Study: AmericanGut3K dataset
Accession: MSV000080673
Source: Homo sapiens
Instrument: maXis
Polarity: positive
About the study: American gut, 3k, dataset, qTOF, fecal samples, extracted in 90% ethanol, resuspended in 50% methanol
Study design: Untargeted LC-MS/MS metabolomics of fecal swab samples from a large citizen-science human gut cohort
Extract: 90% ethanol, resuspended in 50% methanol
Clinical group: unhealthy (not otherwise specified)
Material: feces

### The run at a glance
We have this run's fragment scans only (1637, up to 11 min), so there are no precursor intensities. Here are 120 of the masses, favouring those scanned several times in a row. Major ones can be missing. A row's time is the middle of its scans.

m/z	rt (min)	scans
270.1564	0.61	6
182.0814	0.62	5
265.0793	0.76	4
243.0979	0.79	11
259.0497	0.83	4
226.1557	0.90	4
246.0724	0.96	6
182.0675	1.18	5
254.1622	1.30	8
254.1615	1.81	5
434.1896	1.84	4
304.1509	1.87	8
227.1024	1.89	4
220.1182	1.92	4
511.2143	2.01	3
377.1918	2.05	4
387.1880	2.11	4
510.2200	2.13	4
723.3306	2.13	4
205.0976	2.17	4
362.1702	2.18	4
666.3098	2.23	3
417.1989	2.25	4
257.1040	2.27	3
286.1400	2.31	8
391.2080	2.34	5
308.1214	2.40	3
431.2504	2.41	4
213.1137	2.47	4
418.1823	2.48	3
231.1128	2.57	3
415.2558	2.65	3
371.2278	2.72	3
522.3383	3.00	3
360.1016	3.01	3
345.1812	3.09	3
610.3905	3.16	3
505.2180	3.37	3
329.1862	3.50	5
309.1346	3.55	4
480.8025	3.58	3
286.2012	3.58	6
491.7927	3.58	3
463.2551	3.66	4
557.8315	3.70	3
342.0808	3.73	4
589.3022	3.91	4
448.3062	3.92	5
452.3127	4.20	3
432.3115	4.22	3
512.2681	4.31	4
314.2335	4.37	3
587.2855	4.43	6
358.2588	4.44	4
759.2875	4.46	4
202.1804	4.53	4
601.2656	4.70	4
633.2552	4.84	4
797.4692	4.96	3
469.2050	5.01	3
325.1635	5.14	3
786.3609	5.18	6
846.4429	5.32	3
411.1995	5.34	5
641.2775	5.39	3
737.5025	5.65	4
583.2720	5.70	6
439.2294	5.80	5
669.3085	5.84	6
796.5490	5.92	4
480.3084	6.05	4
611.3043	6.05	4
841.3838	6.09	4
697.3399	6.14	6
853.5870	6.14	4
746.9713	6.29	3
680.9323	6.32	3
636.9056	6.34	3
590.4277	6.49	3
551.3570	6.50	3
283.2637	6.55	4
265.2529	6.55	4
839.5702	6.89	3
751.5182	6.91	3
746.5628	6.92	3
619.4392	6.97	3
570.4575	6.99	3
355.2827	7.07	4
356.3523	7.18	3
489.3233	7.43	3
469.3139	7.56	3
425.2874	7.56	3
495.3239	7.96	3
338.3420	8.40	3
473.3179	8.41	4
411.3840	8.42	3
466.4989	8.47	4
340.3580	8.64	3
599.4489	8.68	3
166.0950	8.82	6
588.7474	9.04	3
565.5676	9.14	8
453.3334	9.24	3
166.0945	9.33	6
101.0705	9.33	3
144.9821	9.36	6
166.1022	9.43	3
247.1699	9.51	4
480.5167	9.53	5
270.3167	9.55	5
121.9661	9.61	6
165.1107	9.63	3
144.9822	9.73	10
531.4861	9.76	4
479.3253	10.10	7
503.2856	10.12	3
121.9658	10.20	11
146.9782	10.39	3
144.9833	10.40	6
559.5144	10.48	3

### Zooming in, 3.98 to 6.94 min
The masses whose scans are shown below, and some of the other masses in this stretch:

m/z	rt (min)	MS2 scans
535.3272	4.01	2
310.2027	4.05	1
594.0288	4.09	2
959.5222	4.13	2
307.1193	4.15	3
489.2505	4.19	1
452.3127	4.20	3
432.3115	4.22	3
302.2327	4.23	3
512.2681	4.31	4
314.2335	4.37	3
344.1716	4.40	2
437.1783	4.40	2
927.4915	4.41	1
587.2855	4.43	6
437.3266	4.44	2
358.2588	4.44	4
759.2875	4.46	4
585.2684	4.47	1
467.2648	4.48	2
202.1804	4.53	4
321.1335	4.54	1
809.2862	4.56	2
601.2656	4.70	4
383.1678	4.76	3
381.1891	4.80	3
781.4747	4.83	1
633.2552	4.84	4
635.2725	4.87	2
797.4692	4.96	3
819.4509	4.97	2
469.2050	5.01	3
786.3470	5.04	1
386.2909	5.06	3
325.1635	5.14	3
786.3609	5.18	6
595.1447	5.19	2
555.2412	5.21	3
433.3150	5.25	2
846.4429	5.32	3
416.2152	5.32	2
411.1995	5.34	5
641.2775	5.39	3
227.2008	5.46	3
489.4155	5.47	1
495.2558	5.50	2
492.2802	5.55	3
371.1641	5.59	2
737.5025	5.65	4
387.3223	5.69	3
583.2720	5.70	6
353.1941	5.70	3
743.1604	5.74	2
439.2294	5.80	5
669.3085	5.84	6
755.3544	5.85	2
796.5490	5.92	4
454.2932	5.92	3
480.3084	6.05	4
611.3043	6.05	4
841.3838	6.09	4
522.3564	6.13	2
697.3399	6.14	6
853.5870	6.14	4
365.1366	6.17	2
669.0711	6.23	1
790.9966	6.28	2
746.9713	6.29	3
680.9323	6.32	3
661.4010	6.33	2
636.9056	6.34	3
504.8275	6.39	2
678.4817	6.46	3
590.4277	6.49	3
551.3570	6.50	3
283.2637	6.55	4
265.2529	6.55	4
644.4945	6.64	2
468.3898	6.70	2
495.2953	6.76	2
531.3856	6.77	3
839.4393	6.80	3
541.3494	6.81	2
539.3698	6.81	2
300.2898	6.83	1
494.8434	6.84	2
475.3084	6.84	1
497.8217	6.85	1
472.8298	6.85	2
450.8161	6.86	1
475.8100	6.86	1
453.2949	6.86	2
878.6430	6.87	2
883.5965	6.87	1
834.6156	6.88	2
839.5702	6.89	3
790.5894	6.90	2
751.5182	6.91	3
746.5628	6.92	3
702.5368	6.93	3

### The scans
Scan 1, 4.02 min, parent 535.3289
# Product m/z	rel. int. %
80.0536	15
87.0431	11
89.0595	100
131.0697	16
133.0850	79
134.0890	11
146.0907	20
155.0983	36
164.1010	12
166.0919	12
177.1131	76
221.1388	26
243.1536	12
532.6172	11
Tentative composition C30H47O8+. A better scan would help confirm this.
Assigned peaks: 87.0431: C4H7O2+ | 131.0697: C6H11O3+

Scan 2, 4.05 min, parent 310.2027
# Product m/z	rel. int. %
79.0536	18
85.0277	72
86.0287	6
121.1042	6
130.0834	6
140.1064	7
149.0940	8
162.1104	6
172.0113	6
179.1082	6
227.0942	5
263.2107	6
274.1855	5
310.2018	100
Tentative composition C17H28NO4+. A better scan would help confirm this.
Assigned peaks: 79.0536: C6H7+ | 85.0277: C4H5O2+ | 140.1064: C8H14NO+ | 310.2018: precursor

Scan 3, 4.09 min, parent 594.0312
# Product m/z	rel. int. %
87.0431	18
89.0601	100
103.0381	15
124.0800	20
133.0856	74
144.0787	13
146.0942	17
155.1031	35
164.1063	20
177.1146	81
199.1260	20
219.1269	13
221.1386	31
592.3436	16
By mass alone: 103.0381 C4H7O3+, 89.0601 C4H9O2+, 87.0431 C4H7O2+. Commonly read as 89.0601 (polyethylene glycol unit), though other structures fit. Formula: undetermined. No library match.

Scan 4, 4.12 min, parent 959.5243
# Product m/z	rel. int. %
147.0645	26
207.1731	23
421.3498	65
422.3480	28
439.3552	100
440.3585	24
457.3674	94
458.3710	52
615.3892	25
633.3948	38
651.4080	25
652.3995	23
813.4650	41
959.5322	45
[M+H]+ of C48H78O19; a weak lead is CC1OC(OC2C(OC3C(OC4CCC5(C)C(CCC6(C)C5CC=C5C7CC(C)(CO)CC(O)C7(C)CCC56C)C4(C)CO)OC(C(=O)O)C(O)C3O)OC(CO)C(O)C2O)C(O)C(O)C1O or something close to it.
Assigned peaks: 147.0645: C6H11O4+ | 207.1731: C14H23O+ | 421.3498: C23H49O6+ | 439.3552: C30H47O2+ | 457.3674: C30H49O3+ | 615.3892: C36H55O8+ | 651.4080: C36H59O10+ | 813.4650: C42H69O15+ | 959.5322: precursor
Structure candidates for C48H78O19 [M+H]+, most likely first: CC1OC(OC2C(OC3C(OC4CCC5(C)C(CCC6(C)C5CC=C5C7CC(C)(CO)CC(O)C7(C)CCC56C)C4(C)CO)OC(C(=O)O)C(O)C3O)OC(CO)C(O)C2O)C(O)C(O)C1O 0.21 | soyasaponin A3, CC1OC(OC2C(OC3C(OC4CCC5(C)C(CCC6(C)C5CC=C5C7CC(C)(C)C(O)C(O)C7(C)CCC56C)C4(C)CO)OC(C(=O)O)C(O)C3O)OC(CO)C(O)C2O)C(O)C(O)C1O 0.10 | CC1OC(OC2C(OC3C(C(=O)O)OC(OC4CCC5(C)C(CCC6(C)C5CC=C5C7CC(C)(CO)CC(O)C7(C)CCC56C)C4(C)CO)C(O)C3O)OC(CO)C(O)C2O)C(O)C(O)C1O 0.05 | none of these 0.64

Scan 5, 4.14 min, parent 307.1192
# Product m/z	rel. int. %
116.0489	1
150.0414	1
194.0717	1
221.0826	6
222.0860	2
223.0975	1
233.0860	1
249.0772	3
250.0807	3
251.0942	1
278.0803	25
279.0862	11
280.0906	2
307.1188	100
Tentative composition C17H15N4O2+.
Assigned peaks: 116.0489: C8H6N+ | 221.0826: C13H9N4+ loss of C4H6O2 | 223.0975: C13H11N4+ loss of C4H4O2 | 249.0772: C14H9N4O+ loss of C3H6O | 278.0803: C15H10N4O2+• | 307.1188: precursor

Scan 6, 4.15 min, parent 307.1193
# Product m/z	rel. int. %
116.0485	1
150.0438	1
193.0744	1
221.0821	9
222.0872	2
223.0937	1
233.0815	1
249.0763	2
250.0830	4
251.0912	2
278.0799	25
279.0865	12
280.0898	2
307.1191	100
Tentative composition C17H15N4O2+.
Assigned peaks: 116.0485: C8H6N+ | 221.0821: C13H9N4+ loss of C4H6O2 | 233.0815: C14H9N4+ loss of C3H6O2 | 249.0763: C14H9N4O+ loss of C3H6O | 251.0912: C14H11N4O+ loss of C3H4O | 278.0799: C15H10N4O2+• | 279.0865: C15H11N4O2+ loss of C2H4 | 307.1191: precursor

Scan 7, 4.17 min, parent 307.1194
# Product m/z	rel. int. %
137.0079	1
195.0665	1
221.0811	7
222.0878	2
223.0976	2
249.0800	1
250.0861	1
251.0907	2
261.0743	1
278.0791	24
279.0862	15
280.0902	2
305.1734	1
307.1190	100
Tentative composition C17H15N4O2+.
Assigned peaks: 221.0811: C13H9N4+ loss of C4H6O2 | 223.0976: C13H11N4+ loss of C4H4O2 | 250.0861: C16H12NO2+ loss of CH3N3 | 278.0791: C15H10N4O2+• | 279.0862: C15H11N4O2+ loss of C2H4 | 307.1190: precursor

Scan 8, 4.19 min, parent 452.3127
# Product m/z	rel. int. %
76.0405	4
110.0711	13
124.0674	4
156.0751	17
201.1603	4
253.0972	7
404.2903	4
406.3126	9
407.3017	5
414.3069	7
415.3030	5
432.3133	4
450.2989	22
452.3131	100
Tentative composition C24H42N3O5+.

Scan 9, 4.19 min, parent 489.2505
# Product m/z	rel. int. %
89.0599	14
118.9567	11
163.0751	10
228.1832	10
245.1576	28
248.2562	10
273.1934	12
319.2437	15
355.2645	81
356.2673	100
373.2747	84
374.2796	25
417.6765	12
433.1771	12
C24H41O8S+; most likely C24H40O8S as [M+H]+. No structure assigned. Likely class: Steroids and steroid derivatives.
Assigned peaks: 89.0599: C4H9O2+ | 163.0751: C10H11O2+ | 245.1576: C13H25O2S+ | 319.2437: C21H35S+ | 355.2645: C21H39O2S+ | 373.2747: C21H41O3S+

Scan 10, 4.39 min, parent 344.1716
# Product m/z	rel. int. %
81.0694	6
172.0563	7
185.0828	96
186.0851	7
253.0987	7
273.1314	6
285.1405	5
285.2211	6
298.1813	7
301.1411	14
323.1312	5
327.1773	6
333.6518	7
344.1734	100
Tentative composition C17H22N5O3+.
Assigned peaks: 81.0694: C6H9+ | 185.0828: C10H9N4+ | 253.0987: C15H13N2O2+ loss of C2H9N3O | 301.1411: C16H19N3O3+• | 344.1734: precursor

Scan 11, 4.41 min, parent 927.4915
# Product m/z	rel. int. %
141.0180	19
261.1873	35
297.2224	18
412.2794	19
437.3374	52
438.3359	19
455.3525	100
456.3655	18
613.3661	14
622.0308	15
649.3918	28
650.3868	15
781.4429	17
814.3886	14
Tentative composition C47H75O18+.

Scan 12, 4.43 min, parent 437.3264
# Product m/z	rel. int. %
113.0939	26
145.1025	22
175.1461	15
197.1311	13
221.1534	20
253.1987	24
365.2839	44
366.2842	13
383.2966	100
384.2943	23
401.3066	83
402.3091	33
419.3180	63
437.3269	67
The ion is C26H45O5+.
Assigned peaks: 221.1534: C14H21O2+ | 365.2839: C26H37O+ | 383.2966: C26H39O2+ loss of 3 H2O | 401.3066: C26H41O3+ loss of 2 H2O | 419.3180: C26H43O4+ loss of H2O | 437.3269: precursor

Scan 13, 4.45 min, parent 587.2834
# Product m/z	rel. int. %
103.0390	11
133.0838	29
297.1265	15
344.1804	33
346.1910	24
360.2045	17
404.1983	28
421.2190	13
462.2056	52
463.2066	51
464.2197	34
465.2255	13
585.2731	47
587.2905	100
C33H39N4O6+; most likely C33H38N4O6 as [M+H]+. No structure assigned. A better scan would help confirm this.
Assigned peaks: 103.0390: C4H7O3+ | 297.1265: C22H17O+ | 344.1804: C15H26N3O6+ | 346.1910: C22H24N3O+ | 360.2045: C20H28N2O4+• | 421.2190: C21H31N3O6+• | 462.2056: C31H28NO3+ | 587.2905: precursor
Structure candidates for C33H38N4O6 [M+H]+, most likely first: C=CC1=C(C)C(Cc2[nH]c(C=c3[nH]c(=CC4=NC(=O)C(C)C4=CC)c(C)c3CCC(=O)O)c(CCC(=O)O)c2C)NC1=O 0.38 | none of these 0.62

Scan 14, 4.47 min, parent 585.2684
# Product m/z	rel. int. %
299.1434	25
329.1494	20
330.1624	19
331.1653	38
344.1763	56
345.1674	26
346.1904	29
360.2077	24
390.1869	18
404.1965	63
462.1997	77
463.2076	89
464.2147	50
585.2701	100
Tentative composition C33H37N4O6+.
Assigned peaks: 299.1434: C22H19O+ | 329.1494: C18H21N2O4+ | 330.1624: C23H22O2+• | 331.1653: C18H23N2O4+ | 344.1763: C22H22N3O+ | 346.1904: C22H24N3O+ | 360.2077: C23H26N3O+ | 390.1869: C28H24NO+ | 404.1965: C24H26N3O3+ | 462.1997: C26H28N3O5+ | 463.2076: C26H29N3O5+• | 585.2701: precursor

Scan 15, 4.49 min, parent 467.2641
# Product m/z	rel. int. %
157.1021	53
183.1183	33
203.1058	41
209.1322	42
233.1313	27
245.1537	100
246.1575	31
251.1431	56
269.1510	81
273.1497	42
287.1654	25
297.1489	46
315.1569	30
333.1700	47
C25H39O8+; most likely C25H38O8 as [M+H]+. No structure assigned.
Assigned peaks: 157.1021: C12H13+ | 203.1058: C13H15O2+ | 209.1322: C16H17+ | 233.1313: C18H17+ | 245.1537: C16H21O2+ | 251.1431: C18H19O+ | 273.1497: C17H21O3+ | 287.1654: C18H23O3+ | 333.1700: C19H25O5+

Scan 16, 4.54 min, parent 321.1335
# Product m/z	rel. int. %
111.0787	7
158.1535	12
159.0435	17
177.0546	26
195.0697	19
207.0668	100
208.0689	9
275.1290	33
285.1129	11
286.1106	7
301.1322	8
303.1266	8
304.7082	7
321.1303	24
Tentative composition C17H21O6+. This spectrum alone may not be enough to confirm it.

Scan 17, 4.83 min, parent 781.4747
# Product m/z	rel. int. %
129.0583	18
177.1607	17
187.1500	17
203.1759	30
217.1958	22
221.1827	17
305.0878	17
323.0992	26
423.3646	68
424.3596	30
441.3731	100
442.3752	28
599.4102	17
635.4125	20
The ion is C42H69O13+.
Assigned peaks: 217.1958: C16H25+ | 305.0878: C12H17O9+ | 323.0992: C12H19O10+ | 423.3646: C30H47O+ | 441.3731: C30H49O2+ | 599.4102: C40H55O4+ | 635.4125: C36H59O9+

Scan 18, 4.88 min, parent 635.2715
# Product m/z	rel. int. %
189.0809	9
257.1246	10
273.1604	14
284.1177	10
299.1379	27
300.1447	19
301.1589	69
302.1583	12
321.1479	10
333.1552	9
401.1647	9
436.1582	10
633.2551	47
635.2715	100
Formula: undetermined. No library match.

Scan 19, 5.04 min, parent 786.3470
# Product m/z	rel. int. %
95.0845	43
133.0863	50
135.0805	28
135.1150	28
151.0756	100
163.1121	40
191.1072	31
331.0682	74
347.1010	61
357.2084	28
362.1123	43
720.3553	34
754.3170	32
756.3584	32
By mass alone: 163.1121 C11H15O+, 133.0863 C6H13O3+. Commonly read as 133.0863 (polyethylene glycol unit), though other structures fit. Formula: undetermined. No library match.

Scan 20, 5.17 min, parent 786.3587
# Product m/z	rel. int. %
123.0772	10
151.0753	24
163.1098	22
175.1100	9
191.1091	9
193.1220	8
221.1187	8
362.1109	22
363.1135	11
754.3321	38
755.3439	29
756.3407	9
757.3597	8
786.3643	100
Likely Rifaximin, COC1C=COC2(C)Oc3c(C)c(O)c4c(O)c(c5c(nc6cc(C)ccn65)c4c3C2=O)NC(=O)C(C)=CC=CC(C)C(O)C(C)C(O)C(C)C(OC(C)=O)C1C (C43H51N3O11, [M+H]+).
Assigned peaks: 123.0772: C3H11N2O3+ | 151.0753: C9H11O2+ | 163.1098: C9H13N3+• | 175.1100: C10H13N3+• | 193.1220: C12H17O2+ | 221.1187: C16H15N+• | 363.1135: C24H15N2O2+ | 754.3321: C42H48N3O10+ loss of CH4O | 755.3439: C42H49N3O10+• | 757.3597: C42H51N3O10+• | 786.3643: precursor
Structure candidates for C43H51N3O11 [M+H]+, most likely first: Rifaximin, COC1C=COC2(C)Oc3c(C)c(O)c4c(O)c(c5c(nc6cc(C)ccn65)c4c3C2=O)NC(=O)C(C)=CC=CC(C)C(O)C(C)C(O)C(C)C(OC(C)=O)C1C 0.72 | COC1C=COC2(C)Oc3c(C)c(O)c4c(c3C2=O)C(N)=C(Nc2ccccc2)C(=NC(=O)C(C)=CC=CC(C)C(O)C(C)C(O)C(C)C(OC(C)=O)C1C)C4=O 0.09 | CCc1ccn2c(c1)nc1c3c4c5cc(O)c3c(O)c(c12)NC(=O)C(C)=CC=CC(C)C(O)C(C)C(O)C(C)C(OC(C)=O)C(C)C(OC)C=COC(C)(O5)C4=O 0.04 | COC(=O)C1C(C)C(OC)C=COC2(C)Oc3c(C)c(O)c4c(O)c(c5c(nc6cc(C)ccn65)c4c3C2=O)NC(=O)C(C)=CC=CC(C)C(O)C(C)C(O)C1C 0.04 | none of these 0.11

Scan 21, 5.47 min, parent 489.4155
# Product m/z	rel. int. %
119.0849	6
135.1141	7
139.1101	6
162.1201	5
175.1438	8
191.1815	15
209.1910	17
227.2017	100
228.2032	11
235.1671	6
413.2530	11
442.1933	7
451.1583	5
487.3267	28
Tentative composition C28H57O6+.
Assigned peaks: 119.0849: C9H11+ | 209.1910: C14H25O+ | 227.2017: C14H27O2+

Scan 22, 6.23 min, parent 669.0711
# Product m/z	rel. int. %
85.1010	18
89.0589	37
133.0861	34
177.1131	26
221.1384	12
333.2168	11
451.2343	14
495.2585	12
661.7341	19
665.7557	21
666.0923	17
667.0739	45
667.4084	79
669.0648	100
By mass alone: 89.0589 C4H9O2+, 85.1010 C6H13+. Commonly read as 89.0589 (polyethylene glycol unit), though other structures fit. Formula: undetermined. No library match.

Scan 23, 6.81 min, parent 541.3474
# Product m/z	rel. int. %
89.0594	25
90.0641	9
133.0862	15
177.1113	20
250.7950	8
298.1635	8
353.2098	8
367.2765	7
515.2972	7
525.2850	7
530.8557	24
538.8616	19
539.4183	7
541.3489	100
By mass alone: 133.0862 C6H13O3+, 89.0594 C4H9O2+. Commonly read as 133.0862 (polyethylene glycol unit), 89.0594 (polyethylene glycol unit), though other structures fit. Formula: undetermined. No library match.

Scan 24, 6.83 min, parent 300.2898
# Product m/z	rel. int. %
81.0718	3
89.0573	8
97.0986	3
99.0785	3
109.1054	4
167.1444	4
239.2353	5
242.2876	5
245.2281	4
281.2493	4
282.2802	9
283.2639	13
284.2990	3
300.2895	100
[M+H]+ of C18H37NO2; a weak lead is Palmitoylethanolamide, CCCCCCCCCCCCCCCC(=O)NCCO or something close to it.

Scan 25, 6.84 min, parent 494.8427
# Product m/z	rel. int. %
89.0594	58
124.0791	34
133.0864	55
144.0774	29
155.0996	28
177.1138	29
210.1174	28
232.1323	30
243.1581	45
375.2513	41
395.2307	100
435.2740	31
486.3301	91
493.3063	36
By mass alone: 133.0864 C6H13O3+, 89.0594 C4H9O2+. Commonly read as 133.0864 (polyethylene glycol unit), 89.0594 (polyethylene glycol unit), though other structures fit. Formula: undetermined. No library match.

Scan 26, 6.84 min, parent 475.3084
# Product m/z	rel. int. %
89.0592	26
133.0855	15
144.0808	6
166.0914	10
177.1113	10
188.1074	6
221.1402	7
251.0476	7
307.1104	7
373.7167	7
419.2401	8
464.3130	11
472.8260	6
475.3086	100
By mass alone: 144.0808 C10H10N+, 89.0592 C4H9O2+. Commonly read as 89.0592 (polyethylene glycol unit), though other structures fit. Formula: undetermined. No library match.

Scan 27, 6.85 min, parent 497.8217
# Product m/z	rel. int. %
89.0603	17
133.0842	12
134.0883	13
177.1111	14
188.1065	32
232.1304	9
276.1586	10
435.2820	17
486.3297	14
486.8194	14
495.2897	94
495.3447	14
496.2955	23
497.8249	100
By mass alone: 89.0603 C4H9O2+. Commonly read as 89.0603 (polyethylene glycol unit), though other structures fit. Formula: undetermined. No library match.

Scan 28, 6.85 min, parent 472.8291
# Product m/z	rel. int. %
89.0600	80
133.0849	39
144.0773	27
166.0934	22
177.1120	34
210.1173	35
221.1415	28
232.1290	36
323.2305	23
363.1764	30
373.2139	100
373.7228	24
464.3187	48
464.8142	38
By mass alone: 89.0600 C4H9O2+. Commonly read as 89.0600 (polyethylene glycol unit), though other structures fit. Formula: undetermined. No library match.

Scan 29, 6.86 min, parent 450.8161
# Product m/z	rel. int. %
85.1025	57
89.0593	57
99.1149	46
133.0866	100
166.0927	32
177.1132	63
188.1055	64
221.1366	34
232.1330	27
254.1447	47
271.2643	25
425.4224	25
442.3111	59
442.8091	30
By mass alone: 133.0866 C6H13O3+, 89.0593 C4H9O2+. Commonly read as 133.0866 (polyethylene glycol unit), 89.0593 (polyethylene glycol unit), though other structures fit. Formula: undetermined. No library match.

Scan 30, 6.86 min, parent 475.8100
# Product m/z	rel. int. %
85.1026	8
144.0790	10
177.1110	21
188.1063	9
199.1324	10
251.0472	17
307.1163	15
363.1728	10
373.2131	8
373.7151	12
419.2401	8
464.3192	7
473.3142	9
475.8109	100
Formula: undetermined. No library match.

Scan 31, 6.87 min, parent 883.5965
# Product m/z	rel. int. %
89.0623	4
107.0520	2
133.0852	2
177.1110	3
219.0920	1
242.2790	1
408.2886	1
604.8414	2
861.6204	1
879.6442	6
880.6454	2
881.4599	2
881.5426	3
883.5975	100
Tentative composition C43H88NaO16+. Another ion of the same compound would help confirm this.

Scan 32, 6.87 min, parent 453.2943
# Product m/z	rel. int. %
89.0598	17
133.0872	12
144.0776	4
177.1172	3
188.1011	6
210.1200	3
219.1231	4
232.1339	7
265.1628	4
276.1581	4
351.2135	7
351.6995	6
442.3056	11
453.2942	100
By mass alone: 89.0598 C4H9O2+. Commonly read as 89.0598 (polyethylene glycol unit), though other structures fit. Formula: undetermined. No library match.

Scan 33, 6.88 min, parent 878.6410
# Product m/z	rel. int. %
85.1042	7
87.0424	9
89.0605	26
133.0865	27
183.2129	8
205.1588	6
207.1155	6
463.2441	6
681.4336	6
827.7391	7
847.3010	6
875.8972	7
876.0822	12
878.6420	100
Tentative composition C43H92NO16+. A better scan would help confirm this.

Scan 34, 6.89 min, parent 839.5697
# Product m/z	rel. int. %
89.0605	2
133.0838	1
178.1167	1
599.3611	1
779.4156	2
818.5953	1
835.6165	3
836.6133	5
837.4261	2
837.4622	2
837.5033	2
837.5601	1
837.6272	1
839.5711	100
Tentative composition C41H84NaO15+. Another ion of the same compound would help confirm this.

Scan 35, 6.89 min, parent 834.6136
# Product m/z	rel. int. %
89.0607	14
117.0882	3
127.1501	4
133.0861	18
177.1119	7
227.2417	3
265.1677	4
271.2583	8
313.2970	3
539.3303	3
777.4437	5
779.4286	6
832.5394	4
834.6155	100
Tentative composition C41H88NO15+. A better scan would help confirm this.

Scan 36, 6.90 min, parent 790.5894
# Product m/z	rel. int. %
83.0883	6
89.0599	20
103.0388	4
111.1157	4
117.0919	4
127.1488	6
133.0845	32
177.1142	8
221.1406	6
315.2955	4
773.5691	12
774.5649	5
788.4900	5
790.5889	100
Tentative composition C39H84NO14+. A better scan would help confirm this.

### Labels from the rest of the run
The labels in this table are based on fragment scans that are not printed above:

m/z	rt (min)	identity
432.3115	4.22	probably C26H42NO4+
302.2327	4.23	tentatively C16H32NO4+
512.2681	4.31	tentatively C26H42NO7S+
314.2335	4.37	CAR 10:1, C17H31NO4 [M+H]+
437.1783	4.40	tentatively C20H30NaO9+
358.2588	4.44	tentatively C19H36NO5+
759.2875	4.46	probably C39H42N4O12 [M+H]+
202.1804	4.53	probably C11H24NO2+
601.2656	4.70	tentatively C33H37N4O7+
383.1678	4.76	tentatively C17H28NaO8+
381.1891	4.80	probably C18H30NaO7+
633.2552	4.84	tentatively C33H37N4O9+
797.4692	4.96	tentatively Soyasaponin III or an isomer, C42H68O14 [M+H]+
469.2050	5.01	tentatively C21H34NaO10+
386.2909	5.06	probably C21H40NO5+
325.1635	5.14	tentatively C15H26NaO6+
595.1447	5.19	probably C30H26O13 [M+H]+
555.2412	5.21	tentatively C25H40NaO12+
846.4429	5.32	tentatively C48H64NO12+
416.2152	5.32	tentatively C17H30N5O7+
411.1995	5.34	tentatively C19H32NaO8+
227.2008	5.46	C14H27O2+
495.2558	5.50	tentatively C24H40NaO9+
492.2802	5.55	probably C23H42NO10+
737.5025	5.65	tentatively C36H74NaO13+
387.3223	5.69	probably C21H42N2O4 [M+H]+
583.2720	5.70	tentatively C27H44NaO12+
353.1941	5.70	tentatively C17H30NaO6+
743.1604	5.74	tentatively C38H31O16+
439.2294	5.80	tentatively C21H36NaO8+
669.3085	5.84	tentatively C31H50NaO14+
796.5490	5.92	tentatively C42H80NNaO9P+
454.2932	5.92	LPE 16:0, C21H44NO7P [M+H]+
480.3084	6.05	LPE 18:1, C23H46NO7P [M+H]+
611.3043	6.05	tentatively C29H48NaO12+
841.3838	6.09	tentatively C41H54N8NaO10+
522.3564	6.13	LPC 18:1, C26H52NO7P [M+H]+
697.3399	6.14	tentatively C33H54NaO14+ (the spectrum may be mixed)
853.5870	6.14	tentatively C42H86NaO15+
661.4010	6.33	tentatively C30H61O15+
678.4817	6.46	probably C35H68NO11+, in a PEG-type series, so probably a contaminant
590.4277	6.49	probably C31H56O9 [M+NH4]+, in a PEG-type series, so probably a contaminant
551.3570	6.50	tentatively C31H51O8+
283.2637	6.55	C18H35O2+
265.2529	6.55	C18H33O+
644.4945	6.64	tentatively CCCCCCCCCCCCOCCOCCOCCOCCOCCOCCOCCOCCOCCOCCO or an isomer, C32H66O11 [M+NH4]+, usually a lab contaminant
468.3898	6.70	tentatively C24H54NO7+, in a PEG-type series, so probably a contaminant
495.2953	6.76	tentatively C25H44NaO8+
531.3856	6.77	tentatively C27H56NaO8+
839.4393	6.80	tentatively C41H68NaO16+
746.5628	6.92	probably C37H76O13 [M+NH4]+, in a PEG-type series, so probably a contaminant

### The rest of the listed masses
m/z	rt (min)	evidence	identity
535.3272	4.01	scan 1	tentatively C30H47O8+, in a PEG-type series, so probably a contaminant
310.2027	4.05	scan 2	tentatively C17H28NO4+
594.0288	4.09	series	likely an ethoxylated polymer, in a series 44.026 Da apart in neutral mass
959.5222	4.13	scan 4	tentatively CC1OC(OC2C(OC3C(OC4CCC5(C)C(CCC6(C)C5CC=C5C7CC(C)(CO)CC(O)C7(C)CCC56C)C4(C)CO)OC(C(=O)O)C(O)C3O)OC(CO)C(O)C2O)C(O)C(O)C1O or an isomer, C48H78O19 [M+H]+
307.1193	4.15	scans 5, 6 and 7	tentatively C17H15N4O2+
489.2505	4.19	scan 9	probably C24H40O8S [M+H]+
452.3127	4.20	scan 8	tentatively C24H42N3O5+
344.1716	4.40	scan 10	tentatively C17H22N5O3+
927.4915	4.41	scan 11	tentatively C47H75O18+
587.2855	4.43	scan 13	probably C33H38N4O6 [M+H]+
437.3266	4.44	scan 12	C26H45O5+
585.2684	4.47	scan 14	tentatively C33H37N4O6+
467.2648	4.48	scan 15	probably C25H38O8 [M+H]+
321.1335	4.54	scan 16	tentatively C17H21O6+
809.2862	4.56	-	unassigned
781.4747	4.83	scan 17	C42H69O13+
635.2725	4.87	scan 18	unassigned
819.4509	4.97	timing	probably [M+Na]+ of the molecule that gives 797.4692 (tentatively Soyasaponin III or an isomer)
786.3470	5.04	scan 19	unassigned
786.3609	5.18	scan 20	likely Rifaximin, C43H51N3O11 [M+H]+
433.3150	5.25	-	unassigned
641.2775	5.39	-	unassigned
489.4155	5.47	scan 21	tentatively C28H57O6+
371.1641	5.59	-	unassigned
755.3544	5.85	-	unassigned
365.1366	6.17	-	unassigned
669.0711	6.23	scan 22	unassigned
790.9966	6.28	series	likely an ethoxylated polymer, in a series 44.026 Da apart in neutral mass
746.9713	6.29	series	likely an ethoxylated polymer, in a series 44.026 Da apart in neutral mass
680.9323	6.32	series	likely an ethoxylated polymer, in a series 44.026 Da apart in neutral mass
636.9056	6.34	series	likely an ethoxylated polymer, in a series 44.026 Da apart in neutral mass
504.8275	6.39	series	likely an ethoxylated polymer, in a series 44.026 Da apart in neutral mass
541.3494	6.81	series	likely an ethoxylated polymer, in a series 44.026 Da apart in neutral mass
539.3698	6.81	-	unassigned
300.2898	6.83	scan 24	tentatively Palmitoylethanolamide or an isomer, C18H37NO2 [M+H]+
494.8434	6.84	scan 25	unassigned
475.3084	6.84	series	likely an ethoxylated polymer, in a series 44.026 Da apart in neutral mass
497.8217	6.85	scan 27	unassigned
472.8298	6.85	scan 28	unassigned
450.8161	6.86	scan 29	unassigned
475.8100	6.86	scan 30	unassigned
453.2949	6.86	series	likely an ethoxylated polymer, in a series 44.026 Da apart in neutral mass
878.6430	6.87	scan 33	tentatively C43H92NO16+, in a PEG-type series, so probably a contaminant
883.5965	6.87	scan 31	tentatively C43H88NaO16+
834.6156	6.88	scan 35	tentatively C41H88NO15+, in a PEG-type series, so probably a contaminant
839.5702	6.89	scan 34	tentatively C41H84NaO15+
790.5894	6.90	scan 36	tentatively C39H84NO14+, in a PEG-type series, so probably a contaminant
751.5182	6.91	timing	probably [M+Na]+ of the molecule that gives 746.5628 (C37H76O13), in a PEG-type series, so probably a contaminant
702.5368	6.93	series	likely an ethoxylated polymer, in a series 44.026 Da apart in neutral mass

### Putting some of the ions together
- At 4.96 min, 2 masses probably come from one molecule, tentatively Soyasaponin III or an isomer (C42H68O14): 797.4692 [M+H]+ and 819.4509 [M+Na]+.
- At 6.92 min, 2 masses probably come from one molecule, C37H76O13, in a PEG-type series, so probably a contaminant: 746.5628 [M+NH4]+ and 751.5182 [M+Na]+.